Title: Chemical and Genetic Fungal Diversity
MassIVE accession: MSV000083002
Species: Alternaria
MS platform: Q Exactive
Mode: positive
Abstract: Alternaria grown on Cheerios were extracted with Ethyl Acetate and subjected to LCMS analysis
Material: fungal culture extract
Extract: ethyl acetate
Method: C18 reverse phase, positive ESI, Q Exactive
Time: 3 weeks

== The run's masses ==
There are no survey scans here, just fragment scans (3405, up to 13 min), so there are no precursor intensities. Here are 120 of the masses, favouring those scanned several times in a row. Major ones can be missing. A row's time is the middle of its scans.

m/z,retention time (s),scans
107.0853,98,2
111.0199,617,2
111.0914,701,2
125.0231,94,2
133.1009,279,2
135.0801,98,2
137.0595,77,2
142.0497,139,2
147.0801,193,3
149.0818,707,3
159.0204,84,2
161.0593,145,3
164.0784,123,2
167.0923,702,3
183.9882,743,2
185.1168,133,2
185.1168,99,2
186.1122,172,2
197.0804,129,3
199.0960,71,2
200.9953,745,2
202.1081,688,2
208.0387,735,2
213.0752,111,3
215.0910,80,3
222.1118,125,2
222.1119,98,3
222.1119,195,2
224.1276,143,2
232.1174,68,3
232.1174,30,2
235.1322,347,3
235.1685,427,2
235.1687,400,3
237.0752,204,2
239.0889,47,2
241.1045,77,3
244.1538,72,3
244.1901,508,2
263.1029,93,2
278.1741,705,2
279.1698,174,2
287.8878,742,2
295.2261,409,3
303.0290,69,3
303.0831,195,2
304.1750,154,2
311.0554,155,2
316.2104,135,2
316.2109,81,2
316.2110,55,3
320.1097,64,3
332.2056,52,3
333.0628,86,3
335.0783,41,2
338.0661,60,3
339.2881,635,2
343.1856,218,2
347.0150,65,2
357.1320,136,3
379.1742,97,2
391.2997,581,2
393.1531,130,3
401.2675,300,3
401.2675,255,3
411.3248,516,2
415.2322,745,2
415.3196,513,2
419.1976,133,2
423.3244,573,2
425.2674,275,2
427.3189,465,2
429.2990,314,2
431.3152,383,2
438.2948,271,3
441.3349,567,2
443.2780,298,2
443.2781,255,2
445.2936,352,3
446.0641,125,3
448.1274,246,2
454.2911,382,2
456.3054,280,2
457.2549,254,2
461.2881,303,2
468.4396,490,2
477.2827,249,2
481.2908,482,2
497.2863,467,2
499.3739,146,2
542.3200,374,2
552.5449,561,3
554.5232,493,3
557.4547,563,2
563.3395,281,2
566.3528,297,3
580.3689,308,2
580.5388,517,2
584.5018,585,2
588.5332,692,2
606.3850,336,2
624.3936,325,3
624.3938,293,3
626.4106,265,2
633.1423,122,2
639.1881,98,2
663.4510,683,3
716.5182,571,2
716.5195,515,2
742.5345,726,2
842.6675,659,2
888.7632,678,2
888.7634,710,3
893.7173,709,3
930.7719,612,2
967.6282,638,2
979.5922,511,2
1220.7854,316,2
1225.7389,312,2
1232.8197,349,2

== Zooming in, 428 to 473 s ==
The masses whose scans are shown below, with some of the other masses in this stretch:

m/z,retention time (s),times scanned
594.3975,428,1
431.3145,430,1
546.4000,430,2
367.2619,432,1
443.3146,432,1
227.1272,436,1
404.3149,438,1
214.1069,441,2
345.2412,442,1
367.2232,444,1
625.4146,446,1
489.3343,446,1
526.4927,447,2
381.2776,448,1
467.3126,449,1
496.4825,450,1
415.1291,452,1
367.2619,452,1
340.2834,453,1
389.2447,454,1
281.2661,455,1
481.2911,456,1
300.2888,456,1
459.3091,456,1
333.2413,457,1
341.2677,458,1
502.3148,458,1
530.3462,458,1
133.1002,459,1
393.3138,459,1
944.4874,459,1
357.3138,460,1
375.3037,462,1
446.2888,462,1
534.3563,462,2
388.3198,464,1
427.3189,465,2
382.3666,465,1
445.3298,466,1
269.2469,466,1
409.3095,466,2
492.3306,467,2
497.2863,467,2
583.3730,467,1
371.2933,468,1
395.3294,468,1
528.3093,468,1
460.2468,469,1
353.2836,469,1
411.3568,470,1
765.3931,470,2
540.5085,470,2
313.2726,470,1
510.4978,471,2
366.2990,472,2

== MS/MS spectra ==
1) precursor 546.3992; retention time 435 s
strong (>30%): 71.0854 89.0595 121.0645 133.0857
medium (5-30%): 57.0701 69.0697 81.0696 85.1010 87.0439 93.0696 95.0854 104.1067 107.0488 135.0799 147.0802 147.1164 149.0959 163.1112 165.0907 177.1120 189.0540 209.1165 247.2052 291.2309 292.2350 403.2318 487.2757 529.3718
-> Ion formula C29H56NO8+; adduct and structure open. Estimated probability 1.00. Class: Phenol ethers.
Peak formulas, by exact mass:
- 57.0701 C4H9+
- 69.0697 C5H9+
- 71.0854 C5H11+
- 81.0696 C6H9+
- 85.1010 C6H13+
- 87.0439 C4H7O2+
- 93.0696 C7H9+
- 95.0854 C7H11+
- 107.0488 C7H7O+
- 121.0645 C8H9O+
- 135.0799 C9H11O+
- 147.0802 C10H11O+
- 147.1164 C11H15+
- 149.0959 C10H13O+
- 163.1112 C11H15O+
- 165.0907 C10H13O2+
- 189.0540 C11H9O3+
- 209.1165 C12H17O3+
- 247.2052 C17H27O+
- 291.2309 C19H31O2+
- 403.2318 C20H35O8+
- 529.3718 C29H53O8+

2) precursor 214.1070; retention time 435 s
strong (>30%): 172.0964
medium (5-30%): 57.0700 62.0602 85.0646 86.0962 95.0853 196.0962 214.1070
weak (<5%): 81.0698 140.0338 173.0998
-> Ion formula C10H16NO4+; adduct and structure open. Possibly formed in the source. Estimated probability 1.00.
Peak formulas, by exact mass:
- 57.0700 C4H9+
- 62.0602 C2H8NO+
- 81.0698 C6H9+
- 85.0646 C5H9O+
- 86.0962 C5H12N+
- 95.0853 C7H11+
- 140.0338 C6H6NO3+
- 172.0964 C8H14NO3+
- 196.0962 C10H14NO3+
- 214.1070 precursor

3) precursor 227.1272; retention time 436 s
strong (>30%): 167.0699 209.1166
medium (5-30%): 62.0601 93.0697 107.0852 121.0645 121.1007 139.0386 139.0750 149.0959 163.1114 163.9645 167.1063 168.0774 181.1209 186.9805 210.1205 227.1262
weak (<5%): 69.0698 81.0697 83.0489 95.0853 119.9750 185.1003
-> C12H19O4+; most likely C12H18O4 as [M+H]+. No structure assigned. Estimated probability 0.98. Class: Pyrans.
Peak formulas, by exact mass:
- 69.0698 C5H9+
- 81.0697 C6H9+
- 83.0489 C5H7O+
- 93.0697 C7H9+
- 95.0853 C7H11+
- 107.0852 C8H11+
- 121.0645 C8H9O+
- 121.1007 C9H13+
- 139.0386 C7H7O3+
- 139.0750 C8H11O2+
- 149.0959 C10H13O+
- 163.1114 C11H15O+
- 167.0699 C9H11O3+
- 167.1063 C10H15O2+
- 181.1209 C11H17O2+
- 209.1166 C12H17O3+
- 227.1262 precursor

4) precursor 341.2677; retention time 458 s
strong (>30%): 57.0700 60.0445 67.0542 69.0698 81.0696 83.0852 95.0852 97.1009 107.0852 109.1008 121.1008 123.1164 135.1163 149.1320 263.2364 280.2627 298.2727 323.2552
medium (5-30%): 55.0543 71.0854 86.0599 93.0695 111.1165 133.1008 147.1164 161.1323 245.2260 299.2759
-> Ion formula C20H37O4+; adduct and structure open. Estimated probability 1.00.
Peak formulas, by exact mass:
- 55.0543 C4H7+
- 57.0700 C4H9+
- 67.0542 C5H7+
- 69.0698 C5H9+
- 71.0854 C5H11+
- 81.0696 C6H9+
- 83.0852 C6H11+
- 93.0695 C7H9+
- 95.0852 C7H11+
- 97.1009 C7H13+
- 107.0852 C8H11+
- 109.1008 C8H13+
- 111.1165 C8H15+
- 121.1008 C9H13+
- 123.1164 C9H15+
- 133.1008 C10H13+
- 135.1163 C10H15+
- 147.1164 C11H15+
- 149.1320 C11H17+
- 161.1323 C12H17+
- 245.2260 C18H29+
- 263.2364 C18H31O+

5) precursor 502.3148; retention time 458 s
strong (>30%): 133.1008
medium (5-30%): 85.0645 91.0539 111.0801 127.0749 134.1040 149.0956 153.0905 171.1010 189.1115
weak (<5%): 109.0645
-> Level 3: C29H40O6 | [M+NH4]+ | CCCc1ccc(C2OC(C(O)CO)C3OC(c4ccc(CCC)cc4)OC(CCC)C3O2)cc1 or isomer. Belongs to Benzenoids > Benzene and substituted derivatives.
Peak formulas, by exact mass:
- 85.0645 C5H9O+
- 91.0539 C7H7+
- 109.0645 C7H9O+
- 133.1008 C10H13+
- 149.0956 C10H13O+
- 153.0905 C9H13O2+
- 171.1010 C9H15O3+
- 189.1115 C9H17O4+

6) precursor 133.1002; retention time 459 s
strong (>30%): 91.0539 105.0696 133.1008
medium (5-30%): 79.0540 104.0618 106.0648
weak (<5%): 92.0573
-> Ion formula C10H13+; adduct and structure open. Possibly formed in the source. Estimated probability 1.00.
Peak formulas, by exact mass:
- 79.0540 C6H7+
- 91.0539 C7H7+
- 105.0696 C8H9+
- 133.1008 precursor

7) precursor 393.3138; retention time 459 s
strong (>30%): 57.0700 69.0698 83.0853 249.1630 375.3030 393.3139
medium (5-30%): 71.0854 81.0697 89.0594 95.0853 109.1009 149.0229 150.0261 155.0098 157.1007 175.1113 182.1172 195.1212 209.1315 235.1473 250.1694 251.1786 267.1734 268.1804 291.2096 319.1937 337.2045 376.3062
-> Ion formula C28H41O+; adduct and structure open. Estimated probability 0.97.
Peak formulas, by exact mass:
- 57.0700 C4H9+
- 69.0698 C5H9+
- 71.0854 C5H11+
- 81.0697 C6H9+
- 83.0853 C6H11+
- 95.0853 C7H11+
- 109.1009 C8H13+
- 157.1007 C12H13+
- 175.1113 C12H15O+
- 209.1315 C16H17+
- 235.1473 C18H19+
- 249.1630 C19H21+
- 251.1786 C19H23+
- 267.1734 C19H23O+
- 291.2096 C22H27+
- 375.3030 C28H39+
- 393.3139 precursor

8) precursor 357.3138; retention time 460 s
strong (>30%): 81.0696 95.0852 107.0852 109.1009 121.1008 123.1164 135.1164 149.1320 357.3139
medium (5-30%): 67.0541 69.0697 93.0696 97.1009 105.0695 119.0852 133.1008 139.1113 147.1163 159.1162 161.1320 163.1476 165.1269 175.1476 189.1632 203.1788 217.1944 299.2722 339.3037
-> Ion formula C25H41O+; adduct and structure open. Estimated probability 0.99.
Peak formulas, by exact mass:
- 67.0541 C5H7+
- 69.0697 C5H9+
- 81.0696 C6H9+
- 93.0696 C7H9+
- 95.0852 C7H11+
- 97.1009 C7H13+
- 105.0695 C8H9+
- 107.0852 C8H11+
- 109.1009 C8H13+
- 119.0852 C9H11+
- 121.1008 C9H13+
- 123.1164 C9H15+
- 133.1008 C10H13+
- 135.1164 C10H15+
- 139.1113 C9H15O+
- 147.1163 C11H15+
- 149.1320 C11H17+
- 159.1162 C12H15+
- 161.1320 C12H17+
- 163.1476 C12H19+
- 165.1269 C11H17O+
- 175.1476 C13H19+
- 189.1632 C14H21+
- 203.1788 C15H23+
- 217.1944 C16H25+
- 299.2722 C22H35+
- 339.3037 C25H39+
- 357.3139 precursor

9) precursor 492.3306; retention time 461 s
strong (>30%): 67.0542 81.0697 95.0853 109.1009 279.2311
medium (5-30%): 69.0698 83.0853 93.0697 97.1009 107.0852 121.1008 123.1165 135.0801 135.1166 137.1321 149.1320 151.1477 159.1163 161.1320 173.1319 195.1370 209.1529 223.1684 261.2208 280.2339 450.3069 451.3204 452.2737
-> Ion formula C28H46NO6+; adduct and structure open. Estimated probability 0.93.
Peak formulas, by exact mass:
- 67.0542 C5H7+
- 69.0698 C5H9+
- 81.0697 C6H9+
- 83.0853 C6H11+
- 93.0697 C7H9+
- 95.0853 C7H11+
- 97.1009 C7H13+
- 107.0852 C8H11+
- 109.1009 C8H13+
- 121.1008 C9H13+
- 123.1165 C9H15+
- 135.0801 C9H11O+
- 135.1166 C10H15+
- 137.1321 C10H17+
- 149.1320 C11H17+
- 151.1477 C11H19+
- 159.1163 C12H15+
- 161.1320 C12H17+
- 173.1319 C13H17+
- 195.1370 C12H19O2+
- 209.1529 C13H21O2+
- 223.1684 C14H23O2+
- 261.2208 C18H29O+
- 279.2311 C18H31O2+

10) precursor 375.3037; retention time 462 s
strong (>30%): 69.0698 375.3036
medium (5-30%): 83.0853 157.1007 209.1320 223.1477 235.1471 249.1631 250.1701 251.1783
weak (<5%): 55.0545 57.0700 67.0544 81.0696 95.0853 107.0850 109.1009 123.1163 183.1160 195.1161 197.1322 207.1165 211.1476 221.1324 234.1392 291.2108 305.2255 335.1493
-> Ion formula C28H39+; adduct and structure open. Estimated probability 1.00.
Peak formulas, by exact mass:
- 55.0545 C4H7+
- 57.0700 C4H9+
- 67.0544 C5H7+
- 69.0698 C5H9+
- 81.0696 C6H9+
- 83.0853 C6H11+
- 95.0853 C7H11+
- 107.0850 C8H11+
- 109.1009 C8H13+
- 123.1163 C9H15+
- 157.1007 C12H13+
- 183.1160 C14H15+
- 195.1161 C15H15+
- 197.1322 C15H17+
- 207.1165 C16H15+
- 209.1320 C16H17+
- 211.1476 C16H19+
- 221.1324 C17H17+
- 223.1477 C17H19+
- 235.1471 C18H19+
- 249.1631 C19H21+
- 250.1701 C19H22+•
- 251.1783 C19H23+
- 291.2108 C22H27+
- 305.2255 C23H29+
- 375.3036 precursor

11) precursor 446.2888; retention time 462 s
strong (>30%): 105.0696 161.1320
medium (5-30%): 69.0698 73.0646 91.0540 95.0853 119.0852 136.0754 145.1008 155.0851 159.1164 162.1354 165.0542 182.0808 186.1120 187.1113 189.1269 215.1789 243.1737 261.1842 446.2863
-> Ion formula C26H40NO5+; adduct and structure open. Estimated probability 0.99.
Peak formulas, by exact mass:
- 69.0698 C5H9+
- 73.0646 C4H9O+
- 91.0540 C7H7+
- 95.0853 C7H11+
- 105.0696 C8H9+
- 119.0852 C9H11+
- 136.0754 C8H10NO+
- 145.1008 C11H13+
- 155.0851 C12H11+
- 159.1164 C12H15+
- 161.1320 C12H17+
- 165.0542 C9H9O3+
- 182.0808 C9H12NO3+
- 186.1120 C9H16NO3+
- 187.1113 C13H15O+
- 189.1269 C13H17O+
- 215.1789 C16H23+
- 243.1737 C17H23O+
- 261.1842 C17H25O2+
- 446.2863 precursor

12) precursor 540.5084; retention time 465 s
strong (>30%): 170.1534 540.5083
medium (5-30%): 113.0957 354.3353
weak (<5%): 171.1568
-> Best ion formula, uncertain: C32H66N3O3+. Estimated probability 0.61.
Peak formulas, by exact mass:
- 113.0957 C7H13O+
- 170.1534 C10H20NO+
- 354.3353 C22H44NO2+
- 540.5083 precursor

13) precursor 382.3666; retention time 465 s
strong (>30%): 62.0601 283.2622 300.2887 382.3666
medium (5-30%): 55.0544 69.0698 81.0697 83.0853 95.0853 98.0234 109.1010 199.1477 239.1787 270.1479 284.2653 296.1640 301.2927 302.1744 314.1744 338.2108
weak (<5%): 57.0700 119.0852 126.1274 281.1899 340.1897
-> Level 3: NAE 22:1 | C24H47NO2 | [M+H]+.
Peak formulas, by exact mass:
- 55.0544 C4H7+
- 57.0700 C4H9+
- 62.0601 C2H8NO+
- 69.0698 C5H9+
- 81.0697 C6H9+
- 83.0853 C6H11+
- 95.0853 C7H11+
- 109.1010 C8H13+
- 119.0852 C9H11+
- 126.1274 C8H16N+
- 283.2622 C18H35O2+
- 300.2887 C18H38NO2+
- 382.3666 precursor

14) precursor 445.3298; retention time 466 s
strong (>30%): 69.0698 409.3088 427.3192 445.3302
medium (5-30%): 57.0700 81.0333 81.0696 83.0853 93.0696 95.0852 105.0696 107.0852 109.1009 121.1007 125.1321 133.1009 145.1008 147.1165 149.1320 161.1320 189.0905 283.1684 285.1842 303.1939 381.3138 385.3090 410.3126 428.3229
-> Ion formula C28H45O4+; adduct and structure open. Estimated probability 1.00.
Peak formulas, by exact mass:
- 57.0700 C4H9+
- 69.0698 C5H9+
- 81.0333 C5H5O+
- 81.0696 C6H9+
- 83.0853 C6H11+
- 93.0696 C7H9+
- 95.0852 C7H11+
- 105.0696 C8H9+
- 107.0852 C8H11+
- 109.1009 C8H13+
- 121.1007 C9H13+
- 125.1321 C9H17+
- 133.1009 C10H13+
- 145.1008 C11H13+
- 147.1165 C11H15+
- 149.1320 C11H17+
- 161.1320 C12H17+
- 189.0905 C12H13O2+
- 285.1842 C19H25O2+
- 303.1939 C19H27O3+
- 381.3138 C27H41O+
- 385.3090 C26H41O2+
- 409.3088 C28H41O2+
- 427.3192 C28H43O3+
- 445.3302 precursor

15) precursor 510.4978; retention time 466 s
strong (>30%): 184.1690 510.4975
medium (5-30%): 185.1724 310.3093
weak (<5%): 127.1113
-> C31H64N3O2+; most likely C31H63N3O2 as [M+H]+. No structure assigned. Estimated probability 0.98. Class: Fatty Acyls.
Structure candidates for C31H63N3O2 [M+H]+, most likely first:
- CCCCCCCCCCCCCCCC(=O)NCCCCNCCCNC(=O)CCCCCCC (in silico) 20%
- not listed 80%
Peak formulas, by exact mass:
- 127.1113 C8H15O+
- 184.1690 C11H22NO+
- 310.3093 C20H40NO+
- 510.4975 precursor

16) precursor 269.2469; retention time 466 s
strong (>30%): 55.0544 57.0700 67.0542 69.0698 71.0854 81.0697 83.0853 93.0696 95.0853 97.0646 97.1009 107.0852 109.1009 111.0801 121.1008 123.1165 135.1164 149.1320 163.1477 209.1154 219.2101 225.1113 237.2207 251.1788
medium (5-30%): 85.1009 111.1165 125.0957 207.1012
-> Ion formula C17H33O2+; adduct and structure open. Estimated probability 1.00. Class: Fatty Acyls.
Structure candidates for C17H34O3 [M+H-H2O]+, most likely first:
- methyl 7-hydroxyhexadecanoate, CCCCCCCCCC(O)CCCCCC(=O)OC 7%
- methyl 10-hydroxyhexadecanoate, CCCCCCC(O)CCCCCCCCC(=O)OC 7%
- methyl 8-hydroxyhexadecanoate, CCCCCCCCC(O)CCCCCCC(=O)OC 6%
- methyl 6-hydroxyhexadecanoate, CCCCCCCCCCC(O)CCCCC(=O)OC 5%
- methyl 9-hydroxyhexadecanoate, CCCCCCCC(O)CCCCCCCC(=O)OC 3%
- not listed 72%
Peak formulas, by exact mass:
- 55.0544 C4H7+
- 57.0700 C4H9+
- 67.0542 C5H7+
- 69.0698 C5H9+
- 71.0854 C5H11+
- 81.0697 C6H9+
- 83.0853 C6H11+
- 85.1009 C6H13+
- 93.0696 C7H9+
- 95.0853 C7H11+
- 97.0646 C6H9O+
- 97.1009 C7H13+
- 107.0852 C8H11+
- 109.1009 C8H13+
- 111.0801 C7H11O+
- 111.1165 C8H15+
- 121.1008 C9H13+
- 123.1165 C9H15+
- 125.0957 C8H13O+
- 135.1164 C10H15+
- 219.2101 C16H27+
- 237.2207 C16H29O+

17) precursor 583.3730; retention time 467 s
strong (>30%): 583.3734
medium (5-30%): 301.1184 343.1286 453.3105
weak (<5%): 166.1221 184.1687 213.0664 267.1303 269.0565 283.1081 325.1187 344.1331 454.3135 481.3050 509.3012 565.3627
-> C29H56N2NaO6S+; most likely C29H56N2O6S as [M+Na]+. No structure assigned. Estimated probability 0.99.
Structure candidates for C29H56N2O6S [M+Na]+, most likely first:
- CCCCCCCCCCCCCCCC(O)CC(=O)SCCNC(=O)CCNC(=O)C(O)C(C)(C)CO (in silico) 22%
- not listed 78%
Peak formulas, by exact mass:
- 166.1221 C10H16NO+
- 184.1687 C11H22NO+
- 267.1303 C11H20N2NaO4+
- 325.1187 C13H22N2NaO4S+
- 343.1286 C13H24N2NaO5S+
- 453.3105 C23H46N2NaO3S+
- 481.3050 C24H46N2NaO4S+
- 509.3012 C25H46N2NaO5S+
- 565.3627 C29H54N2NaO5S+
- 583.3734 precursor

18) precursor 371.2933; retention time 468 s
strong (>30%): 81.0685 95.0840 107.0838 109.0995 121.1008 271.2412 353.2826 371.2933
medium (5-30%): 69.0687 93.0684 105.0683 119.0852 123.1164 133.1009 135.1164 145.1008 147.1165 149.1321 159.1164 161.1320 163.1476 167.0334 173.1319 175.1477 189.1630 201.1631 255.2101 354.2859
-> Ion formula C25H39O2+; adduct and structure open. Estimated probability 1.00.
Peak formulas, by exact mass:
- 119.0852 C9H11+
- 121.1008 C9H13+
- 123.1164 C9H15+
- 133.1009 C10H13+
- 135.1164 C10H15+
- 145.1008 C11H13+
- 147.1165 C11H15+
- 149.1321 C11H17+
- 159.1164 C12H15+
- 161.1320 C12H17+
- 163.1476 C12H19+
- 173.1319 C13H17+
- 175.1477 C13H19+
- 189.1630 C14H21+
- 201.1631 C15H21+
- 255.2101 C19H27+
- 271.2412 C20H31+
- 353.2826 C25H37O+
- 371.2933 precursor

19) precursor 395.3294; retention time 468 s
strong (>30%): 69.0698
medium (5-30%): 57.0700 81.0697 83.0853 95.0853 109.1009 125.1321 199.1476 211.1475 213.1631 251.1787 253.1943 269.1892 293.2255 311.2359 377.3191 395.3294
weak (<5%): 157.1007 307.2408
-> Ion formula C28H43O+; adduct and structure open. Estimated probability 1.00. Class: Steroids and steroid derivatives.
Peak formulas, by exact mass:
- 57.0700 C4H9+
- 69.0698 C5H9+
- 81.0697 C6H9+
- 83.0853 C6H11+
- 95.0853 C7H11+
- 109.1009 C8H13+
- 125.1321 C9H17+
- 157.1007 C12H13+
- 199.1476 C15H19+
- 211.1475 C16H19+
- 213.1631 C16H21+
- 251.1787 C19H23+
- 253.1943 C19H25+
- 269.1892 C19H25O+
- 293.2255 C22H29+
- 307.2408 C23H31+
- 311.2359 C22H31O+
- 377.3191 C28H41+
- 395.3294 precursor

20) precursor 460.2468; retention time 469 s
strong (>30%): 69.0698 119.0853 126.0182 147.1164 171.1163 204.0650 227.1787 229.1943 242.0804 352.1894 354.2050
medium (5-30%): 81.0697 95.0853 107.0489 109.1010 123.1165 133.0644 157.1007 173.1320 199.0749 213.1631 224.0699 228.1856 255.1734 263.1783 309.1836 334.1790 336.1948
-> Ion formula C29H34NO4+; adduct and structure open. Estimated probability 0.93.
Peak formulas, by exact mass:
- 69.0698 C5H9+
- 81.0697 C6H9+
- 95.0853 C7H11+
- 107.0489 C7H7O+
- 109.1010 C8H13+
- 119.0853 C9H11+
- 123.1165 C9H15+
- 126.0182 C5H4NO3+
- 133.0644 C9H9O+
- 147.1164 C11H15+
- 157.1007 C12H13+
- 171.1163 C13H15+
- 173.1320 C13H17+
- 199.0749 C13H11O2+
- 204.0650 C11H10NO3+
- 213.1631 C16H21+
- 224.0699 C14H10NO2+
- 227.1787 C17H23+
- 229.1943 C17H25+
- 242.0804 C14H12NO3+
- 255.1734 C18H23O+
- 263.1783 C20H23+
- 309.1836 C21H25O2+
- 334.1790 C22H24NO2+
- 336.1948 C22H26NO2+
- 352.1894 C22H26NO3+
- 354.2050 C22H28NO3+

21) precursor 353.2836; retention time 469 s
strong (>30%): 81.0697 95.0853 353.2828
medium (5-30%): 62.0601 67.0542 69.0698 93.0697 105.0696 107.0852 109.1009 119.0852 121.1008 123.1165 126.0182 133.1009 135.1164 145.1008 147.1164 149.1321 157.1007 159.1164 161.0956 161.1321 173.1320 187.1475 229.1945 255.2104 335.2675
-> Ion formula C25H37O+; adduct and structure open. Possibly formed in the source. Estimated probability 0.97.
Peak formulas, by exact mass:
- 67.0542 C5H7+
- 69.0698 C5H9+
- 81.0697 C6H9+
- 93.0697 C7H9+
- 95.0853 C7H11+
- 105.0696 C8H9+
- 107.0852 C8H11+
- 109.1009 C8H13+
- 119.0852 C9H11+
- 121.1008 C9H13+
- 123.1165 C9H15+
- 133.1009 C10H13+
- 135.1164 C10H15+
- 145.1008 C11H13+
- 147.1164 C11H15+
- 149.1321 C11H17+
- 157.1007 C12H13+
- 159.1164 C12H15+
- 161.0956 C11H13O+
- 161.1321 C12H17+
- 173.1320 C13H17+
- 187.1475 C14H19+
- 229.1945 C17H25+
- 255.2104 C19H27+
- 353.2828 precursor

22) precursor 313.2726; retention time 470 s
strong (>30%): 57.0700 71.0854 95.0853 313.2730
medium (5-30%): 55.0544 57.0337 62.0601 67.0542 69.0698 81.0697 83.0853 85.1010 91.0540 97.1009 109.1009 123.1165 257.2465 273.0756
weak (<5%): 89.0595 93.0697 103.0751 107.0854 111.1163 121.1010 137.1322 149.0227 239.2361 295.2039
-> Ion formula C19H37O3+; adduct and structure open. Estimated probability 1.00. Class: Glycerolipids.
Peak formulas, by exact mass:
- 55.0544 C4H7+
- 57.0337 C3H5O+
- 57.0700 C4H9+
- 67.0542 C5H7+
- 69.0698 C5H9+
- 71.0854 C5H11+
- 81.0697 C6H9+
- 83.0853 C6H11+
- 85.1010 C6H13+
- 91.0540 C7H7+
- 93.0697 C7H9+
- 95.0853 C7H11+
- 97.1009 C7H13+
- 103.0751 C5H11O2+
- 107.0854 C8H11+
- 109.1009 C8H13+
- 111.1163 C8H15+
- 121.1010 C9H13+
- 123.1165 C9H15+
- 137.1322 C10H17+
- 239.2361 C16H31O+
- 257.2465 C16H33O2+
- 313.2730 precursor

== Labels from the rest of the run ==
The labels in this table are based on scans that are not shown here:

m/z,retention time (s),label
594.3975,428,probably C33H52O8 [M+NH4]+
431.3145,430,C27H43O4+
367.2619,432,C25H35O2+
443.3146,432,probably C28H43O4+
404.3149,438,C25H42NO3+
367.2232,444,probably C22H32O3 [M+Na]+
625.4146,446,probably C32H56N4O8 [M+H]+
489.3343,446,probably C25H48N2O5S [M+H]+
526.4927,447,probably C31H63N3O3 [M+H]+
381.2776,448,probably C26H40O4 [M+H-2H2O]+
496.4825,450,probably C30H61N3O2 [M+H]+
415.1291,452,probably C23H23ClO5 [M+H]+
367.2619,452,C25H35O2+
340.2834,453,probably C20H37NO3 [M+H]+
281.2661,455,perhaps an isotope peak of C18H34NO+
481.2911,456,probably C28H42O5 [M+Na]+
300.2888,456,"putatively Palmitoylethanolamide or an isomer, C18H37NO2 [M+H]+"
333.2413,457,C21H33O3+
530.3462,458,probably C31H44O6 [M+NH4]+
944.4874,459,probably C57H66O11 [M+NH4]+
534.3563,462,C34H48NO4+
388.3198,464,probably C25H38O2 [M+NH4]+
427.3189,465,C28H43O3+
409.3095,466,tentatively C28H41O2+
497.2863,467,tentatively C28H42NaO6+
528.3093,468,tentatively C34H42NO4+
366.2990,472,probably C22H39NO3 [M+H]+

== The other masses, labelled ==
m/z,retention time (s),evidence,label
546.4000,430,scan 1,C29H56NO8+
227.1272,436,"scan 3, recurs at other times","probably C12H18O4 [M+H]+ (perhaps background, or a peak's tail)"
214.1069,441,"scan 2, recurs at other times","C10H16NO4+ (perhaps background, or a peak's tail)"
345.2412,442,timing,probably [M+H]+ of the molecule that gives 367.2232 (C22H32O3)
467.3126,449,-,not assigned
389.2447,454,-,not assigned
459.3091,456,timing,probably [M+H]+ of the molecule that gives 481.2911 (C28H42O5)
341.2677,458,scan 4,C20H37O4+
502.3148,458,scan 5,"tentatively CCCc1ccc(C2OC(C(O)CO)C3OC(c4ccc(CCC)cc4)OC(CCC)C3O2)cc1 or an isomer, C29H40O6 [M+NH4]+"
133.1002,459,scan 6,C10H13+
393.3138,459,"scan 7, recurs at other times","C28H41O+ (perhaps background, or a peak's tail)"
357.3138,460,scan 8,C25H41O+
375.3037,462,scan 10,C28H39+
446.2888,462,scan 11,C26H40NO5+
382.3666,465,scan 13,"NAE 22:1, C24H47NO2 [M+H]+"
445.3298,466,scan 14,C28H45O4+
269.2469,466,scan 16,C17H33O2+
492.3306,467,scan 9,C28H46NO6+
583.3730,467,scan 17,probably C29H56N2O6S [M+Na]+
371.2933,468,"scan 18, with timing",probably [M+H]+ of the molecule that gives 388.3198 (C25H38O2)
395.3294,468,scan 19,C28H43O+
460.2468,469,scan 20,C29H34NO4+
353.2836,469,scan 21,probably C25H37O+
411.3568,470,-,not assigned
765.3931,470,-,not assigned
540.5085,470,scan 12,tentatively C32H66N3O3+
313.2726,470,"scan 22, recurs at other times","C19H37O3+ (perhaps background, or a peak's tail)"
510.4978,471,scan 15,probably C31H63N3O2 [M+H]+

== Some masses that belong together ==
- At 444 s, 2 masses probably come from one molecule, C22H32O3: 367.2232 [M+Na]+ and 345.2412 [M+H]+.
- At 456 s, 2 masses probably come from one molecule, C28H42O5: 481.2911 [M+Na]+ and 459.3091 [M+H]+.
- At 464 s, 2 masses probably come from one molecule, C25H38O2: 388.3198 [M+NH4]+ and 371.2933 [M+H]+.